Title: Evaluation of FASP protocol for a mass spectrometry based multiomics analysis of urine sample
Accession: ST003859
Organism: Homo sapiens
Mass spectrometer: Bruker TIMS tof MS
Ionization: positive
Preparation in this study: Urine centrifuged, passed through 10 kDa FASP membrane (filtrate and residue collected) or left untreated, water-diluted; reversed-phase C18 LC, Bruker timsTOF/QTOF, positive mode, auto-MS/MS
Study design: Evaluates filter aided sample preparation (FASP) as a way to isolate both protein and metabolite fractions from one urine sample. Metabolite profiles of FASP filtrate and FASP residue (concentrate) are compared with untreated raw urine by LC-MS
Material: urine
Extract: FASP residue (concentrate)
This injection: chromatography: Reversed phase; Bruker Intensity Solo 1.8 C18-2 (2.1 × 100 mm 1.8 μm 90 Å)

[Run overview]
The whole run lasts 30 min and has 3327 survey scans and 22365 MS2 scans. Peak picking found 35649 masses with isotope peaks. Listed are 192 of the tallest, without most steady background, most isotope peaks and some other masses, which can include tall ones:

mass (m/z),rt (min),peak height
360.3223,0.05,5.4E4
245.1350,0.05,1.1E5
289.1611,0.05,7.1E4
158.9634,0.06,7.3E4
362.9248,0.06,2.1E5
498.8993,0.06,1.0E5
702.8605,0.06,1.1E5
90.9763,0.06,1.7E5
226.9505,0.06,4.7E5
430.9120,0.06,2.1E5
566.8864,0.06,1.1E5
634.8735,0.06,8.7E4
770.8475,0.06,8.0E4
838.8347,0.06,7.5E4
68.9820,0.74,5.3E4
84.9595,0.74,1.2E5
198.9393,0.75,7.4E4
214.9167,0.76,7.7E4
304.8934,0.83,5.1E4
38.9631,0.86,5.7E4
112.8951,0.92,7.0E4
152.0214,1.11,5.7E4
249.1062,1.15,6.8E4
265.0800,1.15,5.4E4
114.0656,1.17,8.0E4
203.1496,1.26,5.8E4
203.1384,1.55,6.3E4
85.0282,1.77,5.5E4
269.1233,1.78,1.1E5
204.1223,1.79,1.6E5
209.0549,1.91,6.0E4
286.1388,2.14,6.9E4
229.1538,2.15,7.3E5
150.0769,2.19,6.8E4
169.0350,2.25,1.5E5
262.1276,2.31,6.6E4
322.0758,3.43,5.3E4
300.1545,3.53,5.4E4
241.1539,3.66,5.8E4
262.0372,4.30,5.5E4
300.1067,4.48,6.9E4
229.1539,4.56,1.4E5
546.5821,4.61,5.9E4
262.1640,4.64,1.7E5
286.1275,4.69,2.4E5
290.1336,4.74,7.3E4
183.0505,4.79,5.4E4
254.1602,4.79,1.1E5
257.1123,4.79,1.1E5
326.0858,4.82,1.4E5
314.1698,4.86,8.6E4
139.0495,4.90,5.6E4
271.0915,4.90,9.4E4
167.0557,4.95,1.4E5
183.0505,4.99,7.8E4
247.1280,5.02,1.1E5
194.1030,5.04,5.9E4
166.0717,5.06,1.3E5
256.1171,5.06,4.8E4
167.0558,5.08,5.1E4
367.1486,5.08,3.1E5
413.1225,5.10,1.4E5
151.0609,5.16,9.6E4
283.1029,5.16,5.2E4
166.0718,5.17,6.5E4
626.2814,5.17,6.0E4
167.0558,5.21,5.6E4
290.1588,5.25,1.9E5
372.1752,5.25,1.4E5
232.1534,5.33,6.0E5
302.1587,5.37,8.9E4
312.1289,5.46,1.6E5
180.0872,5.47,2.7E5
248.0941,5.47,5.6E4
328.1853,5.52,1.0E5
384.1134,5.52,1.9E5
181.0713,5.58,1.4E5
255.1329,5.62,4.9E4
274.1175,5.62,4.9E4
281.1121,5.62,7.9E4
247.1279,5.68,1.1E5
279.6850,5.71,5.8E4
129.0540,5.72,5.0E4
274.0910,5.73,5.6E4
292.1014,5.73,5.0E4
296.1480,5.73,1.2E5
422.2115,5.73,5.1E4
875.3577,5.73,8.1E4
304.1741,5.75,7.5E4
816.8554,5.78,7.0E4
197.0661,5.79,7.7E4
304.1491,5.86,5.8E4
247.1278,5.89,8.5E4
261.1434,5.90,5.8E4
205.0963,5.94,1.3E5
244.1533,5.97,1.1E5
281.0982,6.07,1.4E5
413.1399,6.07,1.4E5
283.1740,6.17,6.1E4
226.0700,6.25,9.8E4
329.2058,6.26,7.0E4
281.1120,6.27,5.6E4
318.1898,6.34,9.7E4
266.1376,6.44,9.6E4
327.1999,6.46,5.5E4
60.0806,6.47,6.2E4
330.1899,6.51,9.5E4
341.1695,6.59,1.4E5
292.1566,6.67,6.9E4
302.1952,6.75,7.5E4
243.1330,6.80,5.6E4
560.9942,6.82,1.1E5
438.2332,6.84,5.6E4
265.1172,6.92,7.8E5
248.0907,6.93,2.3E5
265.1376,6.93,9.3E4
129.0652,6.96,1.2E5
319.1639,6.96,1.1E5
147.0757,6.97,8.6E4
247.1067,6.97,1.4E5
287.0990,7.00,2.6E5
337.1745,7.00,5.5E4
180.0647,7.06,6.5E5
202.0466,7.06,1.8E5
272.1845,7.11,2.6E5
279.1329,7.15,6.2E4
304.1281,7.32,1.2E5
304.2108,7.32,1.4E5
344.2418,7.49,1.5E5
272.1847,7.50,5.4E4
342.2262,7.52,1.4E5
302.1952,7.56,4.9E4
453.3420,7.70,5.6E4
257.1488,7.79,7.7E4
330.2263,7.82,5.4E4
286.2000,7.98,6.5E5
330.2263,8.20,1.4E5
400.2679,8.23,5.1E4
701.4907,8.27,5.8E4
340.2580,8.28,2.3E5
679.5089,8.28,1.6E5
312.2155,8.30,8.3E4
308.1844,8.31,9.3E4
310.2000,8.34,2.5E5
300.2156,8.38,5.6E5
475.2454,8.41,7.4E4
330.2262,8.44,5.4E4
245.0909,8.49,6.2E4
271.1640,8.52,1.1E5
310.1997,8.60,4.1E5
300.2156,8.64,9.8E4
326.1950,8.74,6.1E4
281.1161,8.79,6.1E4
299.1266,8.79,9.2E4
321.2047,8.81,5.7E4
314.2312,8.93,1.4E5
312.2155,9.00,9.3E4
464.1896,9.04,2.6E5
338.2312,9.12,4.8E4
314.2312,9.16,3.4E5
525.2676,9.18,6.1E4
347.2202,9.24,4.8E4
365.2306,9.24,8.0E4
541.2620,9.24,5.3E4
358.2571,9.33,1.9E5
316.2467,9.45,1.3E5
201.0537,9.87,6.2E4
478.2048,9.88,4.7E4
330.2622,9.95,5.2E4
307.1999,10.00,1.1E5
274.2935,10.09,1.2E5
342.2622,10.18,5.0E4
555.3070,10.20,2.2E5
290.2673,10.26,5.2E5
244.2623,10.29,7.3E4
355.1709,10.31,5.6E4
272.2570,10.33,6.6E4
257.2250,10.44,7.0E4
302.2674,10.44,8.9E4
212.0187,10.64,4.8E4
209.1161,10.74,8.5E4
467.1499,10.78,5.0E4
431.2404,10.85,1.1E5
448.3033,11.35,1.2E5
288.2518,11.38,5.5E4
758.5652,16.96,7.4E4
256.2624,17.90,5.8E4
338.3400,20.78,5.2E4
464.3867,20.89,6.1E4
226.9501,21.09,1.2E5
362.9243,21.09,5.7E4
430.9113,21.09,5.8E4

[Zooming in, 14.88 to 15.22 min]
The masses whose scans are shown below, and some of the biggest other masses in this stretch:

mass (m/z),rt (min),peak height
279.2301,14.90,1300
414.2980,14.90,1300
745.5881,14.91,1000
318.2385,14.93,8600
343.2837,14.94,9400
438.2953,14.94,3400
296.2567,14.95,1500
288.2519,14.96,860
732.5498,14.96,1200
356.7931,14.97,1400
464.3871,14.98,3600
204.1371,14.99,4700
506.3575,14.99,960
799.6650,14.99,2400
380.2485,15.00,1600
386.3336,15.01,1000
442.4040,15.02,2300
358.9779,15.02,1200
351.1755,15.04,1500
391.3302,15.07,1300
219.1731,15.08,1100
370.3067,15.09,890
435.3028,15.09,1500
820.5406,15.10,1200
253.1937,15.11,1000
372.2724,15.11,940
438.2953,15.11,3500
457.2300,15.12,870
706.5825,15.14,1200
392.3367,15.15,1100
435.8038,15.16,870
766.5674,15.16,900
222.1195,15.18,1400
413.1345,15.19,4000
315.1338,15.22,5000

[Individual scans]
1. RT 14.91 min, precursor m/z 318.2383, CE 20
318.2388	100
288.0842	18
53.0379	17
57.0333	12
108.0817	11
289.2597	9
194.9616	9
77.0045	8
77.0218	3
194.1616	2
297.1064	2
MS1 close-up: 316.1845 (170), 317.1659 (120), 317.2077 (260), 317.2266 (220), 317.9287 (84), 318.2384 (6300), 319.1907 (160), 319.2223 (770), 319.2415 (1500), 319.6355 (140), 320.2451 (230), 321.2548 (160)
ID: By mass alone: 57.0333 C3H5O+, 53.0379 C4H5+. No formula scored well. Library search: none.

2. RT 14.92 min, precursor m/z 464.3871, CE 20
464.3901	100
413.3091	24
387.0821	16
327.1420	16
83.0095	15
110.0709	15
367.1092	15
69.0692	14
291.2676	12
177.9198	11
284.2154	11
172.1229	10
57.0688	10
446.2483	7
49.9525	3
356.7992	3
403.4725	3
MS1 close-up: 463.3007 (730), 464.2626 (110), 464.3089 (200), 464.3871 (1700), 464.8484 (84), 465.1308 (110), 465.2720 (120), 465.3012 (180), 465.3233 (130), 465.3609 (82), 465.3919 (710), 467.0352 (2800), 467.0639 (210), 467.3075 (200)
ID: By mass alone: 110.0709 C5H8N3+, 69.0692 C5H9+. Possible markers: 110.0709 (histidine immonium). No formula scored well. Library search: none.

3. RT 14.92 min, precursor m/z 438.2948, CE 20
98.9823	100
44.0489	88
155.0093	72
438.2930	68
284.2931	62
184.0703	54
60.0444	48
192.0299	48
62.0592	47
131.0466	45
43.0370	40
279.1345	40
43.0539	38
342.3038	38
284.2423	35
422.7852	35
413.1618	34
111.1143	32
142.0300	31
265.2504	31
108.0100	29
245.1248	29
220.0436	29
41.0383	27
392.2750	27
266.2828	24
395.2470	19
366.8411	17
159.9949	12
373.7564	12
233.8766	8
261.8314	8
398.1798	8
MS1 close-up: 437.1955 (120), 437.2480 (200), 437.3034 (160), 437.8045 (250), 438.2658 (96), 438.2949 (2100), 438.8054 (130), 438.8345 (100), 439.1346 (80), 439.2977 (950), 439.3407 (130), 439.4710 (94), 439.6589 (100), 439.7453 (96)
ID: By mass alone: 62.0592 C2H8NO+, 60.0444 C2H6NO+, 44.0489 C2H6N+, 43.0539 C3H7+, 41.0383 C3H5+. No formula scored well. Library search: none.

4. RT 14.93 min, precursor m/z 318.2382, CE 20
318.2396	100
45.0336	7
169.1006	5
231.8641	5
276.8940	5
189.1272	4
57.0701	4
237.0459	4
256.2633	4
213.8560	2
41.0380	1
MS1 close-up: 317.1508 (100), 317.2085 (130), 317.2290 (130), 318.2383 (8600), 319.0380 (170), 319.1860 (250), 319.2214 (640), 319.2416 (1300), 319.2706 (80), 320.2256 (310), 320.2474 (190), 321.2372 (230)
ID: By mass alone: 57.0701 C4H9+, 45.0336 C2H5O+, 41.0380 C3H5+. No formula scored well. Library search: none.

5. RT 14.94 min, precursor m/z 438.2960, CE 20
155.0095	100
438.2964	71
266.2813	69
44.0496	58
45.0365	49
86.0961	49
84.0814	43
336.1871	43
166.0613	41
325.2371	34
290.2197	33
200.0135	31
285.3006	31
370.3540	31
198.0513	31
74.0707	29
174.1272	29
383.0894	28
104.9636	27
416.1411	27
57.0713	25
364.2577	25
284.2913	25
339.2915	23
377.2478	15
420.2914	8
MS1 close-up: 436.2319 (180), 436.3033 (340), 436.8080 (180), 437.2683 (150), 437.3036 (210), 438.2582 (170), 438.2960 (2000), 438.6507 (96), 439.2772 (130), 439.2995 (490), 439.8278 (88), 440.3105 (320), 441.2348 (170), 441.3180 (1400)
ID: Ion formula probably C21H45NO6P+. This spectrum alone may not be enough to confirm it.

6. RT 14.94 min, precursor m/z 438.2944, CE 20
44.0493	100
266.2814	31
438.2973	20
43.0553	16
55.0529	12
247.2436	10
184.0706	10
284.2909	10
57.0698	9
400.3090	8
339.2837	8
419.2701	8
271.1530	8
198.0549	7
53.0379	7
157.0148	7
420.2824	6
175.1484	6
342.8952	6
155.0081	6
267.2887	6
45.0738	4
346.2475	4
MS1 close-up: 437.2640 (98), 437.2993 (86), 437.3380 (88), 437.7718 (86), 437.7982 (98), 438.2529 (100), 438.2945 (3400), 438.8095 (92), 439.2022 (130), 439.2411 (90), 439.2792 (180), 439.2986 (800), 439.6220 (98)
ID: By mass alone: 57.0698 C4H9+, 53.0379 C4H5+, 44.0493 C2H6N+. No formula scored well. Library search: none.

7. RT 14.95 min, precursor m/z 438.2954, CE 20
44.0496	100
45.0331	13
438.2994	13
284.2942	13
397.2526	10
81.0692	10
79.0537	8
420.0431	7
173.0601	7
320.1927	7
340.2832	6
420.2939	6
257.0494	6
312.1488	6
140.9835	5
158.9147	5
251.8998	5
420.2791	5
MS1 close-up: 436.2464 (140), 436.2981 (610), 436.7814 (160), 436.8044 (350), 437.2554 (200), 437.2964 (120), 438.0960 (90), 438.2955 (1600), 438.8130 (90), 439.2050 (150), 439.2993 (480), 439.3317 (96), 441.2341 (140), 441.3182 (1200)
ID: By mass alone: 81.0692 C6H9+, 79.0537 C6H7+, 45.0331 C2H5O+, 44.0496 C2H6N+. Ranked ion formulas (unconfirmed): C21H45NO6P+ 0.47. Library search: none.

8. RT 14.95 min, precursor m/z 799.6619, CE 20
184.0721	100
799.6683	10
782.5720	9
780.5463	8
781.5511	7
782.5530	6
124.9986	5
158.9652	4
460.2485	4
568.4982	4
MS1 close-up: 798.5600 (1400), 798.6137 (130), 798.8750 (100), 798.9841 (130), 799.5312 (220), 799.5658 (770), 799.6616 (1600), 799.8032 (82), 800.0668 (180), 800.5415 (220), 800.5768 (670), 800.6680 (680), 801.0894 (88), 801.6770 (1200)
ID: Lipid SM 41:2;O2 (C46H91N2O6P, [M+H]+); chains and positions are not fixed. A better scan would help confirm this. Confidence 0.92. The spectrum may be mixed.
Peaks:
- 184.0721 C5H15NO4P+
- 799.6683 precursor

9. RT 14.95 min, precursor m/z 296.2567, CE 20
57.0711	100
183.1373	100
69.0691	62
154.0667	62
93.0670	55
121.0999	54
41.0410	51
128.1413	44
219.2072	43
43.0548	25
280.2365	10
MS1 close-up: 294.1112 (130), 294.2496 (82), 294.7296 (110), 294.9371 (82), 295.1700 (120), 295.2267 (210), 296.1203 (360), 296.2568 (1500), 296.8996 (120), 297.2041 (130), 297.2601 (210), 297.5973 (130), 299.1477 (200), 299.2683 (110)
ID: Ion formula probably C18H34NO2+.

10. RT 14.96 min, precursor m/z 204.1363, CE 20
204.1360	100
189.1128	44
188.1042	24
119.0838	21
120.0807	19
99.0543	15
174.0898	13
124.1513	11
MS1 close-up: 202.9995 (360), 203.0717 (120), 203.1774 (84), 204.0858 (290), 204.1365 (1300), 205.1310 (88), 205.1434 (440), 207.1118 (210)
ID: By mass alone: 120.0807 C8H10N+. Possible markers: 120.0807 (phenylalanine immonium). No formula scored well. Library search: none.

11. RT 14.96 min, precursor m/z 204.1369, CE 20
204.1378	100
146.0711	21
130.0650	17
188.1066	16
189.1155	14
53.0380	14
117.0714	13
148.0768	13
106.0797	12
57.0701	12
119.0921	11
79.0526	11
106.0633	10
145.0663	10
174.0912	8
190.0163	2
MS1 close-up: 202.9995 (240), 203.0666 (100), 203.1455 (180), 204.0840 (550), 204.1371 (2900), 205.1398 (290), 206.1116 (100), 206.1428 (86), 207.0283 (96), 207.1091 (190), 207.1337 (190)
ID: Ion formula C13H18NO+; adduct and structure open. A better scan would help confirm this.

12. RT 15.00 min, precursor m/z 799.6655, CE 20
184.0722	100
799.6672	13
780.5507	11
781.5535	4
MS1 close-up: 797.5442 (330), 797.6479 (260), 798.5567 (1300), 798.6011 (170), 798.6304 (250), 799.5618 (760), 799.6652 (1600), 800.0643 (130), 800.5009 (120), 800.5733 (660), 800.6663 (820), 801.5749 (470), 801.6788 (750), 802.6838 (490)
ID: Lipid SM 41:2;O2 (C46H91N2O6P, [M+H]+); chains and positions are not fixed. Confidence 0.95.
Peaks:
- 184.0722 C5H15NO4P+
- 799.6672 precursor

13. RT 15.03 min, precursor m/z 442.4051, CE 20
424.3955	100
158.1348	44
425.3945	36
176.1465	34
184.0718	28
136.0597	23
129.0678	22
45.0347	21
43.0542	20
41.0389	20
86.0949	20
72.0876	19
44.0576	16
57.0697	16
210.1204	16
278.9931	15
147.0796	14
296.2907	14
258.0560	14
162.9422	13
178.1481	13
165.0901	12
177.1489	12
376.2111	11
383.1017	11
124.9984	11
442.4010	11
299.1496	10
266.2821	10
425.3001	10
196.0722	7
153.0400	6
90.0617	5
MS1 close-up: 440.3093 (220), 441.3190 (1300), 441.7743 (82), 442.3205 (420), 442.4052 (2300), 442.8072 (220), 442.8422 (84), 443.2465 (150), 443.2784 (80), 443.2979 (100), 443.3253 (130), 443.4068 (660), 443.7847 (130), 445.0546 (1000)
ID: Losses from the precursor: H2O to 424.3955. By mass alone: 57.0697 C4H9+, 43.0542 C3H7+, 41.0389 C3H5+. No formula scored well. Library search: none.

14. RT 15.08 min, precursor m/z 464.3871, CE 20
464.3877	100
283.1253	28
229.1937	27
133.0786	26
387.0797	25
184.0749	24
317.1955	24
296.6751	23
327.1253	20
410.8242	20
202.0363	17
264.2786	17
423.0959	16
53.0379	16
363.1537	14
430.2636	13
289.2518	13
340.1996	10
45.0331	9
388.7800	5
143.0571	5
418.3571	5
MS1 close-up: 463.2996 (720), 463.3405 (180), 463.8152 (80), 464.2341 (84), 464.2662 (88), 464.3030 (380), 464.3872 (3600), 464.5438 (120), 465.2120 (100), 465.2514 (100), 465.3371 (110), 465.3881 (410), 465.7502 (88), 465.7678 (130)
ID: By mass alone: 53.0379 C4H5+, 45.0331 C2H5O+. No formula scored well. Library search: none.

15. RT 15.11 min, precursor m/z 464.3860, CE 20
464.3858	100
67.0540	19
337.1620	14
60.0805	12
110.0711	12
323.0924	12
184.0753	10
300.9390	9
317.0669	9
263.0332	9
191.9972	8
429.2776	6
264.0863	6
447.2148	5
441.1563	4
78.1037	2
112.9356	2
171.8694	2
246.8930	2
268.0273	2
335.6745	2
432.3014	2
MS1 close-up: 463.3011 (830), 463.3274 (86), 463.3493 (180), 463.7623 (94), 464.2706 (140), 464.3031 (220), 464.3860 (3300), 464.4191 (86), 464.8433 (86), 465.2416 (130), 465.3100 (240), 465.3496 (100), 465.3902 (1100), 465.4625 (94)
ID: By mass alone: 110.0711 C5H8N3+, 67.0540 C5H7+, 60.0805 C3H10N+. Possible markers: 110.0711 (histidine immonium). No formula scored well. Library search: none.

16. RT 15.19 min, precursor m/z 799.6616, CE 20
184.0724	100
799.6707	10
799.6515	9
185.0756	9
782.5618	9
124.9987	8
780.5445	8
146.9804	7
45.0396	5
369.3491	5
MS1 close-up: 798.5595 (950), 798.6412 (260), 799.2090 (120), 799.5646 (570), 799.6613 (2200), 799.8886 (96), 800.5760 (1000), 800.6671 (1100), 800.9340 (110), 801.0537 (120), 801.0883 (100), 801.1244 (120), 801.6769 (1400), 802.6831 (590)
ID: Lipid SM 41:2;O2 (C46H91N2O6P, [M+H]+); chains and positions are not fixed. A better scan would help confirm this. Confidence 0.92.
Peaks:
- 124.9987 C2H6O4P+
- 184.0724 C5H15NO4P+
- 369.3491 C27H45+
- 799.6707 precursor

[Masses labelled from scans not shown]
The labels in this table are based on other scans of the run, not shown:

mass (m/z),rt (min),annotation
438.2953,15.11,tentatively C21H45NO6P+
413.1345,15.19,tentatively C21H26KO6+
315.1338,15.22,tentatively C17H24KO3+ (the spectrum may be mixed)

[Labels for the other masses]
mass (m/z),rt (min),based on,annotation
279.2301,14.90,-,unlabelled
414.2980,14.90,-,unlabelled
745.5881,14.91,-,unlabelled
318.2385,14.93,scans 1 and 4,unlabelled
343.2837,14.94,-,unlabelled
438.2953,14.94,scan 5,tentatively C21H45NO6P+
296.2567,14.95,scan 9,tentatively C18H34NO2+
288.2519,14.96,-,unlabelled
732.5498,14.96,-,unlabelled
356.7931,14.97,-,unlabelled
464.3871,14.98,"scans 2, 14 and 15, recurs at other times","unlabelled (perhaps background, or a peak's tail)"
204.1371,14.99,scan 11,probably C13H18NO+
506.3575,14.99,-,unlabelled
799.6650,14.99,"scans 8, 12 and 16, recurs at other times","likely SM 41:2;O2, C46H91N2O6P [M+H]+ (the spectrum may be mixed) (perhaps background, or a peak's tail)"
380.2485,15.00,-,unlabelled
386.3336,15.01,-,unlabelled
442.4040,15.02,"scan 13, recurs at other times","unlabelled (perhaps background, or a peak's tail)"
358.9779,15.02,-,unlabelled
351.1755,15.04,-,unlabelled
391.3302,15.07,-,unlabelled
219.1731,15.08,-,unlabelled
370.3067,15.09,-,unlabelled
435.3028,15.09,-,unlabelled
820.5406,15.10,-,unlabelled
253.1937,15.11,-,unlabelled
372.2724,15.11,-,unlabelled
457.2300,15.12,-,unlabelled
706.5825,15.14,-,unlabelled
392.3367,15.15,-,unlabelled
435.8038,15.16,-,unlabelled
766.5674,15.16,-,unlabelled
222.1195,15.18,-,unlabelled